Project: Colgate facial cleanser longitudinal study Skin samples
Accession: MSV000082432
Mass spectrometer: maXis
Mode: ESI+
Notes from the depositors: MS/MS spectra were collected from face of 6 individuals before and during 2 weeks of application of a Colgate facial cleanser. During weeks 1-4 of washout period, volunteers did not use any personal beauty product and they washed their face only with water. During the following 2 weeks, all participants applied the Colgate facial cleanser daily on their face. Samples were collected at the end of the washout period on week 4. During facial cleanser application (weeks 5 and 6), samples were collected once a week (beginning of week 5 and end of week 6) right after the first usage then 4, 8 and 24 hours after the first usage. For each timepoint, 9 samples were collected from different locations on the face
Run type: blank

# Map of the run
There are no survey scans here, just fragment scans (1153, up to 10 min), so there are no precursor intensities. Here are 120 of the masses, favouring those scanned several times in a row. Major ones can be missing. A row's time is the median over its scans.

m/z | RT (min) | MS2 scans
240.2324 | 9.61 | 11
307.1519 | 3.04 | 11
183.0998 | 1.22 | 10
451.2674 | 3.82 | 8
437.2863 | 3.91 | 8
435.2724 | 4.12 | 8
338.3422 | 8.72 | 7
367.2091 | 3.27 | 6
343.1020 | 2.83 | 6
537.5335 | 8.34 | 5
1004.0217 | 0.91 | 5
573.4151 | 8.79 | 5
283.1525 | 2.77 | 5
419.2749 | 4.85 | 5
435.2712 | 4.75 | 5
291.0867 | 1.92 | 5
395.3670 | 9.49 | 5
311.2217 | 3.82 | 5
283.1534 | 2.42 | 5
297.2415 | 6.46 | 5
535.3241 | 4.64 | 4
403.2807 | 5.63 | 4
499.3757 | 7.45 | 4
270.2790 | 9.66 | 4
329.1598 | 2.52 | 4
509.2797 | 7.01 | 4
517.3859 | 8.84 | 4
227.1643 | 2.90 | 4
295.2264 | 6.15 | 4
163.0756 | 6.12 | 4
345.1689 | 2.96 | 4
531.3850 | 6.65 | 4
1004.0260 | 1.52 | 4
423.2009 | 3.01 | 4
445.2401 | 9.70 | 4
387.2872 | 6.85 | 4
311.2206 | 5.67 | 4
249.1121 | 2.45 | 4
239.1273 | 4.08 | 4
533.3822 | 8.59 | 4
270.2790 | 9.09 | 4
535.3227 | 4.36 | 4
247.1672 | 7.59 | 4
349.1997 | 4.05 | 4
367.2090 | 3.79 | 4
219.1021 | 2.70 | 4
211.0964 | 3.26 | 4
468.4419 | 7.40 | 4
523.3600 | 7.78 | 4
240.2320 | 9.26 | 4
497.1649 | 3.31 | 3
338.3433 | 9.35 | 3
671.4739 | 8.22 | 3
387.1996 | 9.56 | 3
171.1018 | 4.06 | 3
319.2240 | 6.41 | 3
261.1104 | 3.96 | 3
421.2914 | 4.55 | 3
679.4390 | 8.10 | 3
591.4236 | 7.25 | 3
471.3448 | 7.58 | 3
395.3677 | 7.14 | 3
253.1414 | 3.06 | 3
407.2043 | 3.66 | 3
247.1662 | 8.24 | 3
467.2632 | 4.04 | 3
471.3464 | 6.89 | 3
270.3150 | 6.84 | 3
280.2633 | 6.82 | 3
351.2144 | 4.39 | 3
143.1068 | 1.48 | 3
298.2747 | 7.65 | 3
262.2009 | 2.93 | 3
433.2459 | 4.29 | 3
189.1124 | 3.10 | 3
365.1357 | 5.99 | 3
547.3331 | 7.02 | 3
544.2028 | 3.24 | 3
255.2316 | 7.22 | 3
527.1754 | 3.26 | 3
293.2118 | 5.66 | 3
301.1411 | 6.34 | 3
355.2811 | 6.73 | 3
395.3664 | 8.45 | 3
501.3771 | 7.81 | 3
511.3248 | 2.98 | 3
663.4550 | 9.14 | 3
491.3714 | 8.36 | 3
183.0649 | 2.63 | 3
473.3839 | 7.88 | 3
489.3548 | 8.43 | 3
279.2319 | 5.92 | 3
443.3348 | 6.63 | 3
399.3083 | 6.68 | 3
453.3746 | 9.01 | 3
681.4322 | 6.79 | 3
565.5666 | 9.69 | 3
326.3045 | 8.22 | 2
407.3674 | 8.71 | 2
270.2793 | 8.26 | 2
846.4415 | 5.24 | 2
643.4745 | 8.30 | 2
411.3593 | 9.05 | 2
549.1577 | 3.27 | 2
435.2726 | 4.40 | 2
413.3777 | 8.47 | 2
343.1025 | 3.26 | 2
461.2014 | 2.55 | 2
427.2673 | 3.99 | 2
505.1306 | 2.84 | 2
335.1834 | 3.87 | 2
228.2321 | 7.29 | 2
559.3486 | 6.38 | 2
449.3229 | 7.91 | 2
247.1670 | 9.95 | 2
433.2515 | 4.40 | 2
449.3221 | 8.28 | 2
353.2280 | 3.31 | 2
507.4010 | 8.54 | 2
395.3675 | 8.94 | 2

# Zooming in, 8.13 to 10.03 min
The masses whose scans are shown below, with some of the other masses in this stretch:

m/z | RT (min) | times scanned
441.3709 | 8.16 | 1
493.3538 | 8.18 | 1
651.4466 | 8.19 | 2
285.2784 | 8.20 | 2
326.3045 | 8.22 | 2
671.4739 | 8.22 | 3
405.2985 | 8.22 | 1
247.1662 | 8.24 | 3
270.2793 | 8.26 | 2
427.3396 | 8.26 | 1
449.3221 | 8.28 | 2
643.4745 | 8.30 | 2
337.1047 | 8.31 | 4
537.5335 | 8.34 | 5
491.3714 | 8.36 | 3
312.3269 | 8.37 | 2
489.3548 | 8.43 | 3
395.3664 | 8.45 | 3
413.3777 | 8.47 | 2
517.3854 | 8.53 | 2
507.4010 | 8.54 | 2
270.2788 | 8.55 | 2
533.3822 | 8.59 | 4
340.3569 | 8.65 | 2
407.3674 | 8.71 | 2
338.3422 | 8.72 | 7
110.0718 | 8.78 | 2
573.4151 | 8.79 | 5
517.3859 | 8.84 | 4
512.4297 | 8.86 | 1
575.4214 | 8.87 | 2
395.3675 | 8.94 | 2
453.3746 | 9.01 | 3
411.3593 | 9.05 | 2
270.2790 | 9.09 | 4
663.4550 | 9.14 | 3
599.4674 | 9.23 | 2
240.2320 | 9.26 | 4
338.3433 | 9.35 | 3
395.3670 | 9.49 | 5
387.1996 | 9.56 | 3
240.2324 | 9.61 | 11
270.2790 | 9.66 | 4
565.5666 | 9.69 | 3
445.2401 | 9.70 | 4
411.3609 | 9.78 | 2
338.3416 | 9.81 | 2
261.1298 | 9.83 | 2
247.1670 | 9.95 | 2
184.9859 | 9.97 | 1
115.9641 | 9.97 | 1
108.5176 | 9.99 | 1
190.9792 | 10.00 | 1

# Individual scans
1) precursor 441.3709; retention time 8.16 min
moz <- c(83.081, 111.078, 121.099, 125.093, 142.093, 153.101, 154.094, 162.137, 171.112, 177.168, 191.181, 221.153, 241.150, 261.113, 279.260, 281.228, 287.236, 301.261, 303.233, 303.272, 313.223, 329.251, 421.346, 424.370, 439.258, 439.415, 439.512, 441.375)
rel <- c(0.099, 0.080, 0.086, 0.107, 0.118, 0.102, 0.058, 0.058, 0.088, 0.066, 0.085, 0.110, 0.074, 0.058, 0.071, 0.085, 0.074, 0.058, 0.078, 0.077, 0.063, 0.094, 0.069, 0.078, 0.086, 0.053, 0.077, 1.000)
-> Ion formula probably C30H49O2+. A better scan would help confirm this.

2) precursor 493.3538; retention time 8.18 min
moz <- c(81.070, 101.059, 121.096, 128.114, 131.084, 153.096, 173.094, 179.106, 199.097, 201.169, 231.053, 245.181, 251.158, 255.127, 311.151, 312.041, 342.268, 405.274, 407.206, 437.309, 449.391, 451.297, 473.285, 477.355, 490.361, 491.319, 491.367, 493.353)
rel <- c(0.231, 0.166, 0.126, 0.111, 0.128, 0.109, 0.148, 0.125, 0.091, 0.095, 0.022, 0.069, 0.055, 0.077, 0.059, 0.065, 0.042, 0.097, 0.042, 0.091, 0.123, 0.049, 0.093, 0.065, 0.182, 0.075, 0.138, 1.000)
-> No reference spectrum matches. No formula scored well. Small ions: 121.096 C4H13N2O2+, 81.070 C6H9+.

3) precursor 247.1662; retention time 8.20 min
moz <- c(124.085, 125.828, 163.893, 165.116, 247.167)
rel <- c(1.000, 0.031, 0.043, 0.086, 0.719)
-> The ion is C12H19N6+. A better scan would help confirm this.

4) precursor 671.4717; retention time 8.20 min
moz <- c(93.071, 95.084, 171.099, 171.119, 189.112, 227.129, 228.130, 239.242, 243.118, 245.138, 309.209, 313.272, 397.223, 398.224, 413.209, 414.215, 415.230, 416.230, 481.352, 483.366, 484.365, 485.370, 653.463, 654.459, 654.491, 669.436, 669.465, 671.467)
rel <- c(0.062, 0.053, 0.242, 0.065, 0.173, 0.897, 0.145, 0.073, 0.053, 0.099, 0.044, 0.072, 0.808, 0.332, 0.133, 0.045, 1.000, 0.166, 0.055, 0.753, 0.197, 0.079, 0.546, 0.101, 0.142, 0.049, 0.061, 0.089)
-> Ion formula probably C37H67O10+.
Peak assignments:
93.071 C7H9+
189.112 C9H17O4+
227.129 C12H19O4+
243.118 C19H15+
245.138 C12H21O5+
313.272 C19H37O3+
397.223 C21H33O7+
415.230 C21H35O8+
481.352 C28H49O6+
483.366 C28H51O6+
653.463 C37H65O9+ loss of H2O

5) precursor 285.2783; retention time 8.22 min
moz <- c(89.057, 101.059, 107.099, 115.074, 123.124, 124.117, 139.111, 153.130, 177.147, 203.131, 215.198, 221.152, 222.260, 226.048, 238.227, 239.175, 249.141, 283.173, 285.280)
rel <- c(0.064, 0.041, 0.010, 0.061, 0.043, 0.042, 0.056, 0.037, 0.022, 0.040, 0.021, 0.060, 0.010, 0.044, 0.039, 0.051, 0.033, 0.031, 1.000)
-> Ion formula probably C18H37O2+.

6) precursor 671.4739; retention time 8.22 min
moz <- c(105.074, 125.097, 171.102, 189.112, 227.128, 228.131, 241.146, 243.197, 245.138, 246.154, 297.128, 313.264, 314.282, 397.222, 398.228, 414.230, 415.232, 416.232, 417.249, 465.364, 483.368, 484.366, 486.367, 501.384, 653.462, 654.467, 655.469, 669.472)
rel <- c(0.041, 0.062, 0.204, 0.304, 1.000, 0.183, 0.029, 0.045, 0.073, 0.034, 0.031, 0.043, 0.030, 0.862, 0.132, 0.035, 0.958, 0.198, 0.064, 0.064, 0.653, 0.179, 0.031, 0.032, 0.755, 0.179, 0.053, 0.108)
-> Ion formula probably C37H67O10+.
Peak assignments:
171.102 C9H15O3+
189.112 C9H17O4+
227.128 C12H19O4+
245.138 C12H21O5+
397.222 C21H33O7+
415.232 C21H35O8+
417.249 C21H37O8+
483.368 C28H51O6+
653.462 C37H65O9+ loss of H2O

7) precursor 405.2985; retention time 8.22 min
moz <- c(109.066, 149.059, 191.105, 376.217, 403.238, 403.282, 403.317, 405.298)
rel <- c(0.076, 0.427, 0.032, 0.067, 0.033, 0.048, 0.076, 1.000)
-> Ion formula probably C25H41O4+.
Peak assignments:
109.066 C7H9O+
149.059 C9H9O2+
191.105 C12H15O2+
405.298 C25H41O4+ (precursor)
Chance of each structure for C25H40O4 [M+H]+:
2-hexadecanoyloxyethyl benzoate, CCCCCCCCCCCCCCCC(=O)OCCOC(=O)c1ccccc1 (0.11)
not listed (0.89)

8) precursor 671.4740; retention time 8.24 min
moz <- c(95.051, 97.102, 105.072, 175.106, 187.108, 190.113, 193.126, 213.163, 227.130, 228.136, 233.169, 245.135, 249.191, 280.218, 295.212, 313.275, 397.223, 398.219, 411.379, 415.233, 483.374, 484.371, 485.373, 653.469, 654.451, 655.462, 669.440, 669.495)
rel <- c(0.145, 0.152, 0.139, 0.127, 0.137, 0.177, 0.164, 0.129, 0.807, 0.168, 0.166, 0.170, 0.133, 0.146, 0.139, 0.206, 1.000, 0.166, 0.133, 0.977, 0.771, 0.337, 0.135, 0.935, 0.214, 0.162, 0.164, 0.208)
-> The ion is C37H67O10+. A better scan would help confirm this.

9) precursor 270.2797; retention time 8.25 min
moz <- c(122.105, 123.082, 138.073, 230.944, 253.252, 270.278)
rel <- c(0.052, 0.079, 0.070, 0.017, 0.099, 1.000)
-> The ion is C17H36NO+.

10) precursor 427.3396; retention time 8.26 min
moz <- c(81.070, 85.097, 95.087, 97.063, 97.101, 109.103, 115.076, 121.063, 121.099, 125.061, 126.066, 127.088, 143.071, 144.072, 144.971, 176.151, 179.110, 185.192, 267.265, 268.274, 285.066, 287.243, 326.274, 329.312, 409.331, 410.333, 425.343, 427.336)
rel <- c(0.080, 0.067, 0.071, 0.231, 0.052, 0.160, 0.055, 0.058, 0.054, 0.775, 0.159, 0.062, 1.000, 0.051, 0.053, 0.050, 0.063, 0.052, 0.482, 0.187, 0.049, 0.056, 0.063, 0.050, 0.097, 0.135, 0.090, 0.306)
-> Ion formula probably C25H47O5+. A better scan would help confirm this.
Peak assignments:
81.070 C6H9+
97.101 C7H13+
115.076 C6H11O2+
125.061 C7H9O2+
143.071 C7H11O3+
409.331 C25H45O4+ loss of H2O
427.336 C25H47O5+ (precursor)

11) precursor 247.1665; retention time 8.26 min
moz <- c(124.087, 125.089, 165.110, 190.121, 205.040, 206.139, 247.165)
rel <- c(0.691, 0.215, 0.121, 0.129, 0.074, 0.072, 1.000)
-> Ion formula probably C12H19N6+.
Peak assignments:
124.087 C6H10N3+
206.139 C10H16N5+ loss of C2H3N
247.165 C12H19N6+ (precursor)

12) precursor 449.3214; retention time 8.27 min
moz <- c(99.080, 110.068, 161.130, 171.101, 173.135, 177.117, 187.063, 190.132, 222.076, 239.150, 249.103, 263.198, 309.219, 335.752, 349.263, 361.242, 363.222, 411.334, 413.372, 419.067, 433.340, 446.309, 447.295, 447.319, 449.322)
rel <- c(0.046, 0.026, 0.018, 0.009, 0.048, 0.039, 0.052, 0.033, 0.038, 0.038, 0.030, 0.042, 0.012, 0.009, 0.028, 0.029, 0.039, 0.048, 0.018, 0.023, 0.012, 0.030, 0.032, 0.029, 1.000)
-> Ion formula probably C25H46NaO5+. Another ion of the same compound would help confirm this.

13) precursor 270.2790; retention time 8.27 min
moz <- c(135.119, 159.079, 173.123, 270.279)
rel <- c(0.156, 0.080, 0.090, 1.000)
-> Ion formula probably C17H36NO+.

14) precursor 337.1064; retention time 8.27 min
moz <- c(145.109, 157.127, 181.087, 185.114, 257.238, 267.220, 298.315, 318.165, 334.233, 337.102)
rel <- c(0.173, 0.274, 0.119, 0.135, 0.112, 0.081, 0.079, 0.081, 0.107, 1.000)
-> Ion formula probably C18H18NaO5+. A better scan would help confirm this.

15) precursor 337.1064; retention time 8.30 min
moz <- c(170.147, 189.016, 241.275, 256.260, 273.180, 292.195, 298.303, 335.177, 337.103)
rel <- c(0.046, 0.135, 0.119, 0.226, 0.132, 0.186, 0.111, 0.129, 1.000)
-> Ion formula probably C18H18NaO5+. A better scan would help confirm this.

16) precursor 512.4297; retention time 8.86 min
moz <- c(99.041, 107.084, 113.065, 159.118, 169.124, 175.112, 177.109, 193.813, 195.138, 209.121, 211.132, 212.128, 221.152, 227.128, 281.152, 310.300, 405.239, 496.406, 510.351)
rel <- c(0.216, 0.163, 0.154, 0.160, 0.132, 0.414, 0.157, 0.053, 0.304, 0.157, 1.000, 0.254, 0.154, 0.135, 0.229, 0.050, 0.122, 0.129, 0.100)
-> The ion is C30H58NO5+. Another ion of the same compound would help confirm this.
Peak assignments:
107.084 C8H11+
159.118 C12H15+
175.112 C12H15O+
195.138 C12H19O2+
211.132 C12H19O3+
212.128 C11H18NO3+
221.152 C14H21O2+
227.128 C12H19O4+

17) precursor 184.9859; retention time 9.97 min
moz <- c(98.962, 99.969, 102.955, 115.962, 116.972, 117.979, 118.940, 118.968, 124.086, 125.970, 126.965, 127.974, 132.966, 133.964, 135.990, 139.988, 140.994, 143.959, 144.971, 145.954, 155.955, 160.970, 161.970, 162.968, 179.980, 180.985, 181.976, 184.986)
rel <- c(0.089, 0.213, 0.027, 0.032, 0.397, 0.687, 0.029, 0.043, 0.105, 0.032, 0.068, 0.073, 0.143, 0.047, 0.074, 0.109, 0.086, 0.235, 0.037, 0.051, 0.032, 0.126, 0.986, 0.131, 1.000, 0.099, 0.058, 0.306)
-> Likely inorganic or metal-containing ion.

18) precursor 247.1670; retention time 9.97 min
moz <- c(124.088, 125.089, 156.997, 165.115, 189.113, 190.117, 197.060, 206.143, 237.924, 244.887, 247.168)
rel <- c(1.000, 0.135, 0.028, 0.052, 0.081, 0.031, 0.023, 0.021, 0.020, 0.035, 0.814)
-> The ion is C12H19N6+. A better scan would help confirm this.
Peak assignments:
124.088 C6H10N3+
189.113 C10H13N4+ loss of C2H6N2
247.168 C12H19N6+ (precursor)

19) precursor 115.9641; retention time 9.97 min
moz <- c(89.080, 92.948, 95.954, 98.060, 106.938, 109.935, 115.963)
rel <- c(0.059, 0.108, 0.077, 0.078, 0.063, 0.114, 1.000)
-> Likely inorganic or metal-containing ion. A better scan would help confirm this.

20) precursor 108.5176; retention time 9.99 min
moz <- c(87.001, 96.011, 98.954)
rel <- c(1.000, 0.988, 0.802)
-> Likely inorganic or metal-containing ion. A better scan would help confirm this.

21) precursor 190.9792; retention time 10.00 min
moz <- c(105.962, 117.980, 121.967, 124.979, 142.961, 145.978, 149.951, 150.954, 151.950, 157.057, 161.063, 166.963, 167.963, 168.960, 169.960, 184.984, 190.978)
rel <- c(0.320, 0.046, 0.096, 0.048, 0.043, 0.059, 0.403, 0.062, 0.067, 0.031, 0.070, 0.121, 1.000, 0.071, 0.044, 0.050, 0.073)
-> Likely inorganic or metal-containing ion.

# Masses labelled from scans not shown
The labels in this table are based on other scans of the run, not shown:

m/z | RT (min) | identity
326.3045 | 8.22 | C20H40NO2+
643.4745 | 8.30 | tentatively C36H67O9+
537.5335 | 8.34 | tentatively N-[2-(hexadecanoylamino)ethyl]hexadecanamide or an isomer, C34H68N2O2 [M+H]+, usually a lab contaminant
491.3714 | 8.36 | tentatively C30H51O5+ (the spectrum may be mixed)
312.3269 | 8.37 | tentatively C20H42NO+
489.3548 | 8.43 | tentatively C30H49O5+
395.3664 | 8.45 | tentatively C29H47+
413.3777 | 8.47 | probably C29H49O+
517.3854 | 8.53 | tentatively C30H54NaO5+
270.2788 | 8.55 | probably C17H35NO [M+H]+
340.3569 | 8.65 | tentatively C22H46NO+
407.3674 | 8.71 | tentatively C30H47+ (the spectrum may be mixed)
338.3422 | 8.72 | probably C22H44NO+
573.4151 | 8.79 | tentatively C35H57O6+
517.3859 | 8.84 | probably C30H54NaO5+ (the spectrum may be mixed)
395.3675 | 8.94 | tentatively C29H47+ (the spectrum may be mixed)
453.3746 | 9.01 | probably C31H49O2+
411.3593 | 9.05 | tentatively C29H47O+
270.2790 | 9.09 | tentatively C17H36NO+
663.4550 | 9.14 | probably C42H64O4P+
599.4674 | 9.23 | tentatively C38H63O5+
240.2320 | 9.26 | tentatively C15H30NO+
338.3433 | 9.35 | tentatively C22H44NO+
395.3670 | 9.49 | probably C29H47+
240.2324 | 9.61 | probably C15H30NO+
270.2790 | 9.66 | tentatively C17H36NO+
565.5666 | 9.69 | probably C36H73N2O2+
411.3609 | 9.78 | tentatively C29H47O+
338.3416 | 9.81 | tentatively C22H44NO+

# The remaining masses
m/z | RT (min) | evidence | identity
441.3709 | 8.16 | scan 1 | tentatively C30H49O2+
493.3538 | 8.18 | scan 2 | not assigned
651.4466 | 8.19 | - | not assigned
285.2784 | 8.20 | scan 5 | tentatively C18H37O2+
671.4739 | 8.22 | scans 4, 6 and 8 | tentatively C37H67O10+
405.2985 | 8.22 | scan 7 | tentatively C25H41O4+
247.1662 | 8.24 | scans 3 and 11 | probably C12H19N6+
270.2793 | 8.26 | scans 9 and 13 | probably C17H36NO+
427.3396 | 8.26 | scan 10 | tentatively C25H47O5+
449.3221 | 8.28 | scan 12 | tentatively C25H46NaO5+
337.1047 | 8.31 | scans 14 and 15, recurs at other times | tentatively C18H18NaO5+ (perhaps background, or a peak's tail)
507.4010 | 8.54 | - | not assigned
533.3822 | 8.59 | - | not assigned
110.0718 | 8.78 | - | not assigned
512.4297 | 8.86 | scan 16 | probably C30H58NO5+
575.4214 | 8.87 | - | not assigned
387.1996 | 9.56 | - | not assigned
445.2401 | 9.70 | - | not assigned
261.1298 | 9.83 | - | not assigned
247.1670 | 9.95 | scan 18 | probably C12H19N6+
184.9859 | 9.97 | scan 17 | probably an inorganic or metal-containing ion
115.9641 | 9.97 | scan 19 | probably an inorganic or metal-containing ion
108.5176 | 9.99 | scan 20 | probably an inorganic or metal-containing ion
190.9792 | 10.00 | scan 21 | probably an inorganic or metal-containing ion